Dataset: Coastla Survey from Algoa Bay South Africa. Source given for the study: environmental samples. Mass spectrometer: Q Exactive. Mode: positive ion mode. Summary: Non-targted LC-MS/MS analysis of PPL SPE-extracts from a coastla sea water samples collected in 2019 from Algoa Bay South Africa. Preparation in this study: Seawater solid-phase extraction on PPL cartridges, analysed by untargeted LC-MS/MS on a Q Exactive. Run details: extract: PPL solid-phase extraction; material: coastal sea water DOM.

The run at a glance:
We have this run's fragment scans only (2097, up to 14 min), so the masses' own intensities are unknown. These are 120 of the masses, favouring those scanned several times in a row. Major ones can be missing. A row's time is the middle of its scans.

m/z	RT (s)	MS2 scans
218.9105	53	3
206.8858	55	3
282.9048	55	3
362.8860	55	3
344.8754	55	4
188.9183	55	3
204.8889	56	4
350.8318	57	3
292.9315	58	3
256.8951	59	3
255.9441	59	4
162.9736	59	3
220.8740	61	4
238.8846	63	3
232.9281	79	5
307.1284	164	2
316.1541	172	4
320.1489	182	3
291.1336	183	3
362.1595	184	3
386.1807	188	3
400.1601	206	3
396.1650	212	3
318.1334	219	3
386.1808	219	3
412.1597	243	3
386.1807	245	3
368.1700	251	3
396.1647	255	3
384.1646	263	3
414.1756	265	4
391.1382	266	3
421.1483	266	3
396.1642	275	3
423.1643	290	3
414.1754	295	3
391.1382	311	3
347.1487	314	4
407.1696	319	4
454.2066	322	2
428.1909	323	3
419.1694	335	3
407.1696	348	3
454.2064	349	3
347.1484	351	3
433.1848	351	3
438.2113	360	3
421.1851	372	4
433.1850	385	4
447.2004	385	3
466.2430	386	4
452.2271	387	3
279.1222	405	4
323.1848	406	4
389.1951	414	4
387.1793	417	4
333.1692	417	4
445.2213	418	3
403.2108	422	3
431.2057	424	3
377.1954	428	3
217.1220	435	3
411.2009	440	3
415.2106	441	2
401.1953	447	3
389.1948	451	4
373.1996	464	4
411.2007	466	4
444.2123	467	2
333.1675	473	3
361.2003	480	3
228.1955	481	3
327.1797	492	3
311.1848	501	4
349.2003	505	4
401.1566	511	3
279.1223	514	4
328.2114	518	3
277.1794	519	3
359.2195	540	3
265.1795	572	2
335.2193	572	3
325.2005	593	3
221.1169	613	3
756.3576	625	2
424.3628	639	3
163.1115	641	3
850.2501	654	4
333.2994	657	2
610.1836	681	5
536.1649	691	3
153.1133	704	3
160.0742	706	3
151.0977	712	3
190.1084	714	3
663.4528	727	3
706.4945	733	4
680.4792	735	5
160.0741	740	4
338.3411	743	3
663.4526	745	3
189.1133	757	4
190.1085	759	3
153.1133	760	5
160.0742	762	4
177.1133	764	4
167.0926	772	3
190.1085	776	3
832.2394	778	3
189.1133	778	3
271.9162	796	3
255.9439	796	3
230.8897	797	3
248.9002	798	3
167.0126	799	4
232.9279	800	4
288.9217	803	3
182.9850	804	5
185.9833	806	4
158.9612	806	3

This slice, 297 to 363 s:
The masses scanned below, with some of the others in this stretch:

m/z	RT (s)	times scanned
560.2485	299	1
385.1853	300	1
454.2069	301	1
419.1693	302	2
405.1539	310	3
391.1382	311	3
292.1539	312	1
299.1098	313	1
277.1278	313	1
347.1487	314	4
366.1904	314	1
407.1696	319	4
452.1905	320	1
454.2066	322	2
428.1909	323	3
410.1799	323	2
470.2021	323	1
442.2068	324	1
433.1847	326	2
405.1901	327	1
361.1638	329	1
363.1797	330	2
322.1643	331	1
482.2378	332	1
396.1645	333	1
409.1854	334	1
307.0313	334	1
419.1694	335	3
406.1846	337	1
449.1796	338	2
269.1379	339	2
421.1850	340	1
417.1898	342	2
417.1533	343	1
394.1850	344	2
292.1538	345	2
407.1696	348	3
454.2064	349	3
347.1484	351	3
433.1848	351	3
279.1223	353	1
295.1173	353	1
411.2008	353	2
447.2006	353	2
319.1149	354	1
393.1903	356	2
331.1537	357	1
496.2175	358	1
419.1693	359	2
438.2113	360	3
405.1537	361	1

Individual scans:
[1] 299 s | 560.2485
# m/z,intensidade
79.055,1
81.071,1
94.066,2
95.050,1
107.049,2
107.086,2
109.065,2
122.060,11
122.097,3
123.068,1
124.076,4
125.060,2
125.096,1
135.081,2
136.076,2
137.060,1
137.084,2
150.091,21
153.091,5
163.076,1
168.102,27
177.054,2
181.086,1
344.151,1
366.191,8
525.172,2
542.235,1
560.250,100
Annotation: Ion C29H38NO10+; neutral C29H37NO10, RDBE 12; structure open.
Annotated peaks: 79.055 C6H7+; 81.071 C6H9+; 94.066 C6H8N+; 95.050 C6H7O+; 107.049 C7H7O+; 107.086 C8H11+; 109.065 C7H9O+; 122.060 C7H8NO+; 122.097 C8H12N+; 124.076 C7H10NO+; 125.060 C7H9O2+; 125.096 C8H13O+; 136.076 C8H10NO+; 137.060 C8H9O2+; 150.091 C9H12NO+; 153.091 C9H13O2+; 163.076 C10H11O2+; 168.102 C9H14NO2+; 177.054 C10H9O3+; 181.086 C10H13O3+; 344.151 C19H22NO5+; 366.191 C19H28NO6+; 560.250 C29H38NO10+ (precursor)

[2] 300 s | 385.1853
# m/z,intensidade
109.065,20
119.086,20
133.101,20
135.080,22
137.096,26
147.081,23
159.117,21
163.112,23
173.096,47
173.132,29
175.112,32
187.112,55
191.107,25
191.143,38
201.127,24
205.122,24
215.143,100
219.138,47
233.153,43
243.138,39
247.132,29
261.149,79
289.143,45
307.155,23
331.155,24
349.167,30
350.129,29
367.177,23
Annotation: Losses from the precursor: 3 H2O to 331.155, C6H12O6 to 205.122. Fragments with one fitting formula: 163.112 C11H15O+, 159.117 C12H15+, 137.096 C9H13O+, 119.086 C9H11+, 109.065 C7H9O+. Candidate ion formulas, none certain: C20H25N4O4+, score 0.09.

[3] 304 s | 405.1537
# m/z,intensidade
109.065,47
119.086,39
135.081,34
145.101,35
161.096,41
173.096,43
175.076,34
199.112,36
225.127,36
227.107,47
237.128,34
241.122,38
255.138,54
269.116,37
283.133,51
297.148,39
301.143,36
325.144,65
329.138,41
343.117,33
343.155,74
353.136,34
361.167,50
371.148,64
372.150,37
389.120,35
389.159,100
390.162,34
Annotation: Reads as calcium adduct ion (CaC15H29N2O8+).

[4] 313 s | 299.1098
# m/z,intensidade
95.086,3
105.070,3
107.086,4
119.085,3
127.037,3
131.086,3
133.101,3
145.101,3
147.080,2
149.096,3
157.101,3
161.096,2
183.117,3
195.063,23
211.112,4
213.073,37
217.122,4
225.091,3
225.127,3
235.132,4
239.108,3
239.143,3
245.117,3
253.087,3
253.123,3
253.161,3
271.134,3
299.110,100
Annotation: C12H20NaO7+; most likely C12H20O7 as [M+Na]+. No structure assigned. This ion alone may not settle the call.
Annotated peaks: 95.086 C7H11+; 105.070 C8H9+; 107.086 C8H11+; 119.085 C9H11+; 127.037 C4H8NaO3+; 131.086 C10H11+; 145.101 C11H13+; 147.080 C10H11O+; 149.096 C10H13O+; 157.101 C12H13+; 195.063 C8H12NaO4+; 213.073 C8H14NaO5+ (loss of C4H6O2); 299.110 C12H20NaO7+ (precursor)

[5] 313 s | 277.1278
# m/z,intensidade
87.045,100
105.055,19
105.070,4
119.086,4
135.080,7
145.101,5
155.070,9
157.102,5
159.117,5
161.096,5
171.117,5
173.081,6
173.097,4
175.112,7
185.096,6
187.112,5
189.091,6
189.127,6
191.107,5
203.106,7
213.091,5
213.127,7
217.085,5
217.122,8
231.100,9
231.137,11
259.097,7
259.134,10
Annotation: Appears at about the same time as scan 4, and the two masses fit one molecule, C12H20O7, as [M+Na]+ there and [M+H]+ here. The ion is then C12H21O7+.
Chance of each structure: 3R-[3R-(3R-Hydroxybutyryloxy)-butyryloxy)buteric acid, CC(O)CC(=O)OC(C)CC(=O)OC(C)CC(=O)O as [M+H]+: 0.43; CC(O)CC(=O)OCC(O)C(O)COC(=O)CC(C)O as [M+H-H2O]+: 0.04; none of these: 0.53
Annotated peaks: 87.045 C4H7O2+; 105.055 C4H9O3+; 105.070 C8H9+; 119.086 C9H11+; 145.101 C11H13+; 155.070 C8H11O3+; 173.081 C8H13O4+

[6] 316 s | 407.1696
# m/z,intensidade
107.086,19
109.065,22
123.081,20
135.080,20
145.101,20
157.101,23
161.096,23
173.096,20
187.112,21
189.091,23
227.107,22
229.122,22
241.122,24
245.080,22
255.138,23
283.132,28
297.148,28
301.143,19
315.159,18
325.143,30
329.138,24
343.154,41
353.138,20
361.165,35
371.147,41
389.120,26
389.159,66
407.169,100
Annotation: C21H27O8+; most likely C21H26O8 as [M+H]+. No structure assigned.
Annotated peaks: 107.086 C8H11+; 109.065 C7H9O+; 123.081 C8H11O+; 145.101 C11H13+; 157.101 C12H13+; 173.096 C12H13O+; 187.112 C13H15O+; 189.091 C12H13O2+; 227.107 C15H15O2+; 229.122 C15H17O2+; 241.122 C16H17O2+; 255.138 C17H19O2+; 283.132 C18H19O3+; 297.148 C19H21O3+; 301.143 C18H21O4+; 315.159 C19H23O4+ (loss of C2H4O4); 325.143 C20H21O4+; 329.138 C19H21O5+ (loss of C2H6O3); 343.154 C20H23O5+ (loss of CH2O2 + H2O); 353.138 C21H21O5+ (loss of 3 H2O); 361.165 C20H25O6+ (loss of CH2O2); 389.159 C21H25O7+ (loss of H2O); 407.169 C21H27O8+ (precursor)

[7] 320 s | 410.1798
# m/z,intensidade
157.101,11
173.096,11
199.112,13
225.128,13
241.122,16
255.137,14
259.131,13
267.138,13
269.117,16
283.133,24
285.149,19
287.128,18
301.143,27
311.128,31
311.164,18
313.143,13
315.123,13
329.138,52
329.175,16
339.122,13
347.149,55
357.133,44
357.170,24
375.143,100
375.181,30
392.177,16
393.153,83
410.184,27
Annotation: C20H28NO8+; most likely C20H24O8 as [M+NH4]+. No structure assigned.
Annotated peaks: 157.101 C12H13+; 173.096 C12H13O+; 199.112 C14H15O+; 225.128 C16H17O+; 241.122 C16H17O2+; 267.138 C18H19O2+; 269.117 C17H17O3+; 283.133 C18H19O3+; 285.149 C18H21O3+; 287.128 C17H19O4+; 301.143 C18H21O4+; 311.128 C19H19O4+; 313.143 C19H21O4+; 315.123 C18H19O5+; 329.138 C19H21O5+; 347.149 C19H23O6+ (loss of CH5NO2); 410.184 C20H28NO8+ (precursor)

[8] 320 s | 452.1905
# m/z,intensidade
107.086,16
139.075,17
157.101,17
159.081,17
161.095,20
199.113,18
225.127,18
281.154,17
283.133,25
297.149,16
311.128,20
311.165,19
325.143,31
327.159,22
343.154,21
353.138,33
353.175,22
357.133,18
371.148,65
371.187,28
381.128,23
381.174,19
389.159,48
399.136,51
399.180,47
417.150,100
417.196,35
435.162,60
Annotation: C22H30NO9+; most likely C22H26O9 as [M+NH4]+. No structure assigned.
Annotated peaks: 107.086 C8H11+; 139.075 C8H11O2+; 157.101 C12H13+; 159.081 C11H11O+; 199.113 C14H15O+; 225.127 C16H17O+; 281.154 C19H21O2+; 283.133 C18H19O3+; 297.149 C19H21O3+; 311.128 C19H19O4+; 311.165 C20H23O3+; 325.143 C20H21O4+; 327.159 C20H23O4+; 343.154 C20H23O5+; 353.138 C21H21O5+; 357.133 C20H21O6+; 371.148 C21H23O6+

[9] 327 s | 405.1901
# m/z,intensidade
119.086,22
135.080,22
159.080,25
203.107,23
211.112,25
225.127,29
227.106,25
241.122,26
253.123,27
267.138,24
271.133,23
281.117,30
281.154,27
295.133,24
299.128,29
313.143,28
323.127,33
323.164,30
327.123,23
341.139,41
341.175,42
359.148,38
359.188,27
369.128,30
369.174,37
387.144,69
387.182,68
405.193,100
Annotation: C22H29O7+; most likely C22H28O7 as [M+H]+. No structure assigned.
Annotated peaks: 119.086 C9H11+; 159.080 C11H11O+; 203.107 C13H15O2+; 211.112 C15H15O+; 225.127 C16H17O+; 241.122 C16H17O2+; 253.123 C17H17O2+; 267.138 C18H19O2+; 271.133 C17H19O3+; 281.154 C19H21O2+; 295.133 C19H19O3+; 299.128 C18H19O4+; 313.143 C19H21O4+ (loss of C3H8O3); 323.127 C20H19O4+; 323.164 C21H23O3+; 327.123 C19H19O5+; 341.139 C20H21O5+; 341.175 C21H25O4+ (loss of CH2O2 + H2O); 387.182 C22H27O6+ (loss of H2O); 405.193 C22H29O7+ (precursor)

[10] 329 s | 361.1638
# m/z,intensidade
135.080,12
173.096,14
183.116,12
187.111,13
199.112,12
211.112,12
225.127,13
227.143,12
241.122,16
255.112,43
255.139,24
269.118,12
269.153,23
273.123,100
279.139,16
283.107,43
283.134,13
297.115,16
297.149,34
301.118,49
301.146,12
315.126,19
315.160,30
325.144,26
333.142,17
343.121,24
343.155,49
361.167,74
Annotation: Ion formula probably C20H25O6+. A better scan would help confirm this.
Annotated peaks: 173.096 C12H13O+; 183.116 C14H15+; 187.111 C13H15O+; 199.112 C14H15O+; 211.112 C15H15O+; 225.127 C16H17O+; 227.143 C16H19O+; 255.139 C17H19O2+; 269.118 C17H17O3+ (loss of C3H8O3); 279.139 C19H19O2+; 283.134 C18H19O3+ (loss of C2H6O3); 297.149 C19H21O3+ (loss of CH2O2 + H2O); 315.160 C19H23O4+ (loss of CH2O2); 325.144 C20H21O4+ (loss of 2 H2O); 343.155 C20H23O5+ (loss of H2O); 361.167 C20H25O6+ (precursor)

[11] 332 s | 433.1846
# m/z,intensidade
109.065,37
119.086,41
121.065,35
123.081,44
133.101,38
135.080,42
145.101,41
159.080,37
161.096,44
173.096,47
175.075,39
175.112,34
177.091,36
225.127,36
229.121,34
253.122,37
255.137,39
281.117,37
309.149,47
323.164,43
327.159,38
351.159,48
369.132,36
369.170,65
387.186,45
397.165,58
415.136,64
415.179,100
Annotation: Ion formula probably C23H29O8+.
Annotated peaks: 109.065 C7H9O+; 119.086 C9H11+; 121.065 C8H9O+; 123.081 C8H11O+; 145.101 C11H13+; 159.080 C11H11O+; 173.096 C12H13O+; 175.075 C11H11O2+; 175.112 C12H15O+; 177.091 C11H13O2+; 225.127 C16H17O+; 253.122 C17H17O2+; 281.117 C18H17O3+; 309.149 C20H21O3+; 323.164 C21H23O3+; 327.159 C20H23O4+; 351.159 C22H23O4+; 369.170 C22H25O5+ (loss of CH2O2 + H2O); 397.165 C23H25O6+ (loss of 2 H2O)

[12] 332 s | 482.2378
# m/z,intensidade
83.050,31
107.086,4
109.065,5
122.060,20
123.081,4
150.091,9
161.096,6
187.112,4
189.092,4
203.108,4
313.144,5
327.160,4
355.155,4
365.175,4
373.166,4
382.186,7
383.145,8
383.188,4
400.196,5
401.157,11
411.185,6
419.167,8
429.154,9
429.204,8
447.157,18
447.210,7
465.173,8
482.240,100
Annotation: Ion formula probably C24H36NO9+. The call may need more than this one scan.
Annotated peaks: 83.050 C5H7O+; 107.086 C8H11+; 109.065 C7H9O+; 123.081 C8H11O+; 150.091 C9H12NO+; 187.112 C13H15O+; 189.092 C12H13O2+; 203.108 C13H15O2+; 355.155 C21H23O5+; 365.175 C23H25O4+; 373.166 C21H25O6+; 382.186 C19H28NO7+; 482.240 C24H36NO9+ (precursor)

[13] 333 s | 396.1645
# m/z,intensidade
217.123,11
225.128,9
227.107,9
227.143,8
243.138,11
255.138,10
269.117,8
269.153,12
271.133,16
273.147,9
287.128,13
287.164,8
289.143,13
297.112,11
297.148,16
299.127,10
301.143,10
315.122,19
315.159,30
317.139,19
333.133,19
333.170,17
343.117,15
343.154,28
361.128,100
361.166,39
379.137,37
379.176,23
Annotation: C19H26NO8+; most likely C19H22O8 as [M+NH4]+. No structure assigned.

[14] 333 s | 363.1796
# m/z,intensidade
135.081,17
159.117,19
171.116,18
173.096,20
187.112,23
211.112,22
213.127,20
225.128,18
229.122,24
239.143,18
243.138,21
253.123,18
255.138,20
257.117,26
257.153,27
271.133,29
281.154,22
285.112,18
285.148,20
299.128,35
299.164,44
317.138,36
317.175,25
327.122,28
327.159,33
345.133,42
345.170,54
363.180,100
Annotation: C20H27O6+; most likely C20H26O6 as [M+H]+. No structure assigned.
Annotated peaks: 159.117 C12H15+; 171.116 C13H15+; 173.096 C12H13O+; 187.112 C13H15O+; 211.112 C15H15O+; 213.127 C15H17O+; 225.128 C16H17O+; 229.122 C15H17O2+; 239.143 C17H19O+; 243.138 C16H19O2+; 253.123 C17H17O2+; 255.138 C17H19O2+; 257.117 C16H17O3+; 257.153 C17H21O2+; 271.133 C17H19O3+ (loss of C3H8O3); 281.154 C19H21O2+; 285.112 C17H17O4+; 285.148 C18H21O3+ (loss of C2H6O3); 299.128 C18H19O4+; 299.164 C19H23O3+ (loss of CH2O2 + H2O); 317.138 C18H21O5+ (loss of C2H6O); 317.175 C19H25O4+ (loss of CH2O2); 327.159 C20H23O4+ (loss of 2 H2O); 345.170 C20H25O5+ (loss of H2O); 363.180 C20H27O6+ (precursor)

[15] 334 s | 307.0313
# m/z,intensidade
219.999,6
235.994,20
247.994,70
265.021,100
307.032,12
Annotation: Ion formula probably C12H11N4O2S2+.
Annotated peaks: 219.999 C9H6N3S2+ (loss of C3H5NO2); 235.994 C9H6N3OS2+ (loss of C3H5NO); 247.994 C10H6N3OS2+ (loss of C2H5NO); 265.021 C10H9N4OS2+ (loss of C2H2O); 307.032 C12H11N4O2S2+ (precursor)

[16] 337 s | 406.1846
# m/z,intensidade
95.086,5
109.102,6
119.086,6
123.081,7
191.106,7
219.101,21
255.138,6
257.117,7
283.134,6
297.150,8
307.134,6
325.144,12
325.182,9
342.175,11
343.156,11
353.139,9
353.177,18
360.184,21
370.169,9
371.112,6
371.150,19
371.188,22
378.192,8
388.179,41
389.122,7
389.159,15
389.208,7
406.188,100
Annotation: Ion formula probably C21H28NO7+. This ion alone may not settle the call.
Annotated peaks: 95.086 C7H11+; 109.102 C8H13+; 119.086 C9H11+; 123.081 C8H11O+; 191.106 C12H15O2+; 219.101 C13H15O3+; 255.138 C17H19O2+; 257.117 C16H17O3+; 283.134 C18H19O3+; 307.134 C20H19O3+; 325.144 C20H21O4+; 353.139 C21H21O5+ (loss of 2 H2O + NH3); 371.150 C21H23O6+ (loss of H2O + NH3); 378.192 C20H28NO6+ (loss of CO); 389.159 C21H25O7+ (loss of NH3); 406.188 C21H28NO7+ (precursor)

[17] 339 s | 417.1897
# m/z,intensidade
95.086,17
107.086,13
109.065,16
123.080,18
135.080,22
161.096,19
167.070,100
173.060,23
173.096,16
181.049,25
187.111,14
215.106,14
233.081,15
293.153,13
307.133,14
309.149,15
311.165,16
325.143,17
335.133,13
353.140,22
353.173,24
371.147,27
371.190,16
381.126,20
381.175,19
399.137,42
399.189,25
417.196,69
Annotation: Ion formula probably C23H29O7+.
Annotated peaks: 95.086 C7H11+; 107.086 C8H11+; 109.065 C7H9O+; 123.080 C8H11O+; 167.070 C9H11O3+; 173.060 C11H9O2+; 173.096 C12H13O+; 181.049 C9H9O4+; 187.111 C13H15O+; 233.081 C13H13O4+; 293.153 C20H21O2+; 307.133 C20H19O3+; 309.149 C20H21O3+; 311.165 C20H23O3+; 325.143 C20H21O4+ (loss of C3H8O3); 353.140 C21H21O5+; 417.196 C23H29O7+ (precursor)

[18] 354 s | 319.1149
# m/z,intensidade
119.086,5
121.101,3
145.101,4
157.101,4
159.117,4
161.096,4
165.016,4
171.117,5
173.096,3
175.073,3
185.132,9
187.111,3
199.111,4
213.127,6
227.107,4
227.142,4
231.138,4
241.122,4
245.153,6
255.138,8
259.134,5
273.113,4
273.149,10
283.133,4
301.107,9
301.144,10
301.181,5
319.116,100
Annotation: Ion formula probably C15H20NaO6+.
Chance of each structure for C15H20O6 [M+Na]+: Deoxynivalenol, CC1=CC2OC3C(O)CC(C)(C34CO4)C2(CO)C(O)C1=O: 0.17; none of these: 0.83
Annotated peaks: 119.086 C9H11+; 121.101 C9H13+; 145.101 C11H13+; 157.101 C12H13+; 159.117 C12H15+; 165.016 C6H6NaO4+; 171.117 C13H15+; 173.096 C12H13O+; 175.073 C9H12NaO2+; 187.111 C13H15O+; 227.107 C15H15O2+; 319.116 C15H20NaO6+ (precursor)

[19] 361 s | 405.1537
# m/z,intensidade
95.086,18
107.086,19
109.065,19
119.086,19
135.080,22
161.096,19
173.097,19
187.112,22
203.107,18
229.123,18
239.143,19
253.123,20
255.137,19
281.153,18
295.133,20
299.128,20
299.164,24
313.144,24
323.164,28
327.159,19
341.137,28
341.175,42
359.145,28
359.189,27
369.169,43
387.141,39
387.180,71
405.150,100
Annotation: Losses from the precursor: C6H8O6 to 229.123. Fragments with one fitting formula: 119.086 C9H11+, 109.065 C7H9O+, 107.086 C8H11+, 95.086 C7H11+.

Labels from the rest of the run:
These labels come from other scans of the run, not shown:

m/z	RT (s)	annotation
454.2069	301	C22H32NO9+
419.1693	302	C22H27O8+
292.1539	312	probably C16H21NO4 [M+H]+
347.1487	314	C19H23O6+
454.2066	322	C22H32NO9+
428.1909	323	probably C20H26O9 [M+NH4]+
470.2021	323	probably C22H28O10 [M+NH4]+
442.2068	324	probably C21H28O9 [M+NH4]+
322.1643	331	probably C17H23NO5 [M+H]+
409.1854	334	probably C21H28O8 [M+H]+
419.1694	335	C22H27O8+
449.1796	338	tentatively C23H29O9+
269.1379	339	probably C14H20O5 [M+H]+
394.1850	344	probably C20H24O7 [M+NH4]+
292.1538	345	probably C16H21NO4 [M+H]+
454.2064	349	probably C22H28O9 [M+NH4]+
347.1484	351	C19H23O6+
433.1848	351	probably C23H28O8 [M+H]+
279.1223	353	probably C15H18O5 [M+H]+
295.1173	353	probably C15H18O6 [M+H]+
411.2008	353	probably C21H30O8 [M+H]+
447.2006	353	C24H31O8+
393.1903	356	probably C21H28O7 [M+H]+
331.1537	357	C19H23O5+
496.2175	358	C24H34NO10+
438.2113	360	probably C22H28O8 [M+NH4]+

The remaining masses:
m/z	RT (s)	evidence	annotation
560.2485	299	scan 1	C29H38NO10+
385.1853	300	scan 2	unassigned
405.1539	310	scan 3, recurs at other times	probably a calcium adduct ion (perhaps background, or a peak's tail)
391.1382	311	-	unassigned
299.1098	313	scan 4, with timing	probably [M+Na]+ of the molecule that gives 277.1278 (C12H20O7)
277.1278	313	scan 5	probably C12H20O7 [M+H]+
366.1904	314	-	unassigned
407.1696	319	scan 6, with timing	probably [M+H-H2O]+ of the molecule that gives 442.2068 (C21H28O9)
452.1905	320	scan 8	probably C22H26O9 [M+NH4]+
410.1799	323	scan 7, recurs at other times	probably C20H24O8 [M+NH4]+ (perhaps background, or a peak's tail)
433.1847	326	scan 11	tentatively C23H29O8+
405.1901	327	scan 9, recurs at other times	probably C22H28O7 [M+H]+ (perhaps background, or a peak's tail)
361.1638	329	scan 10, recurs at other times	tentatively C20H25O6+ (perhaps background, or a peak's tail)
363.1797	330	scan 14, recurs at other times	probably C20H26O6 [M+H]+ (perhaps background, or a peak's tail)
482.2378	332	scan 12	tentatively C24H36NO9+
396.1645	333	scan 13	probably C19H22O8 [M+NH4]+
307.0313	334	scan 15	tentatively C12H11N4O2S2+
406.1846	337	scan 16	tentatively C21H28NO7+
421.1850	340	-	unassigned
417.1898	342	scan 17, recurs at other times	tentatively C23H29O7+ (perhaps background, or a peak's tail)
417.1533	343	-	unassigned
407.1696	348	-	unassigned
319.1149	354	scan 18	tentatively C15H20NaO6+
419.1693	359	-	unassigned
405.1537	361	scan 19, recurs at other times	unassigned (perhaps background, or a peak's tail)

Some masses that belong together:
- At 313 s, 2 masses probably come from one molecule, C12H20O7: 277.1278 [M+H]+ and 299.1098 [M+Na]+.
- At 324 s, 2 masses probably come from one molecule, C21H28O9: 442.2068 [M+NH4]+ and 407.1696 [M+H-H2O]+.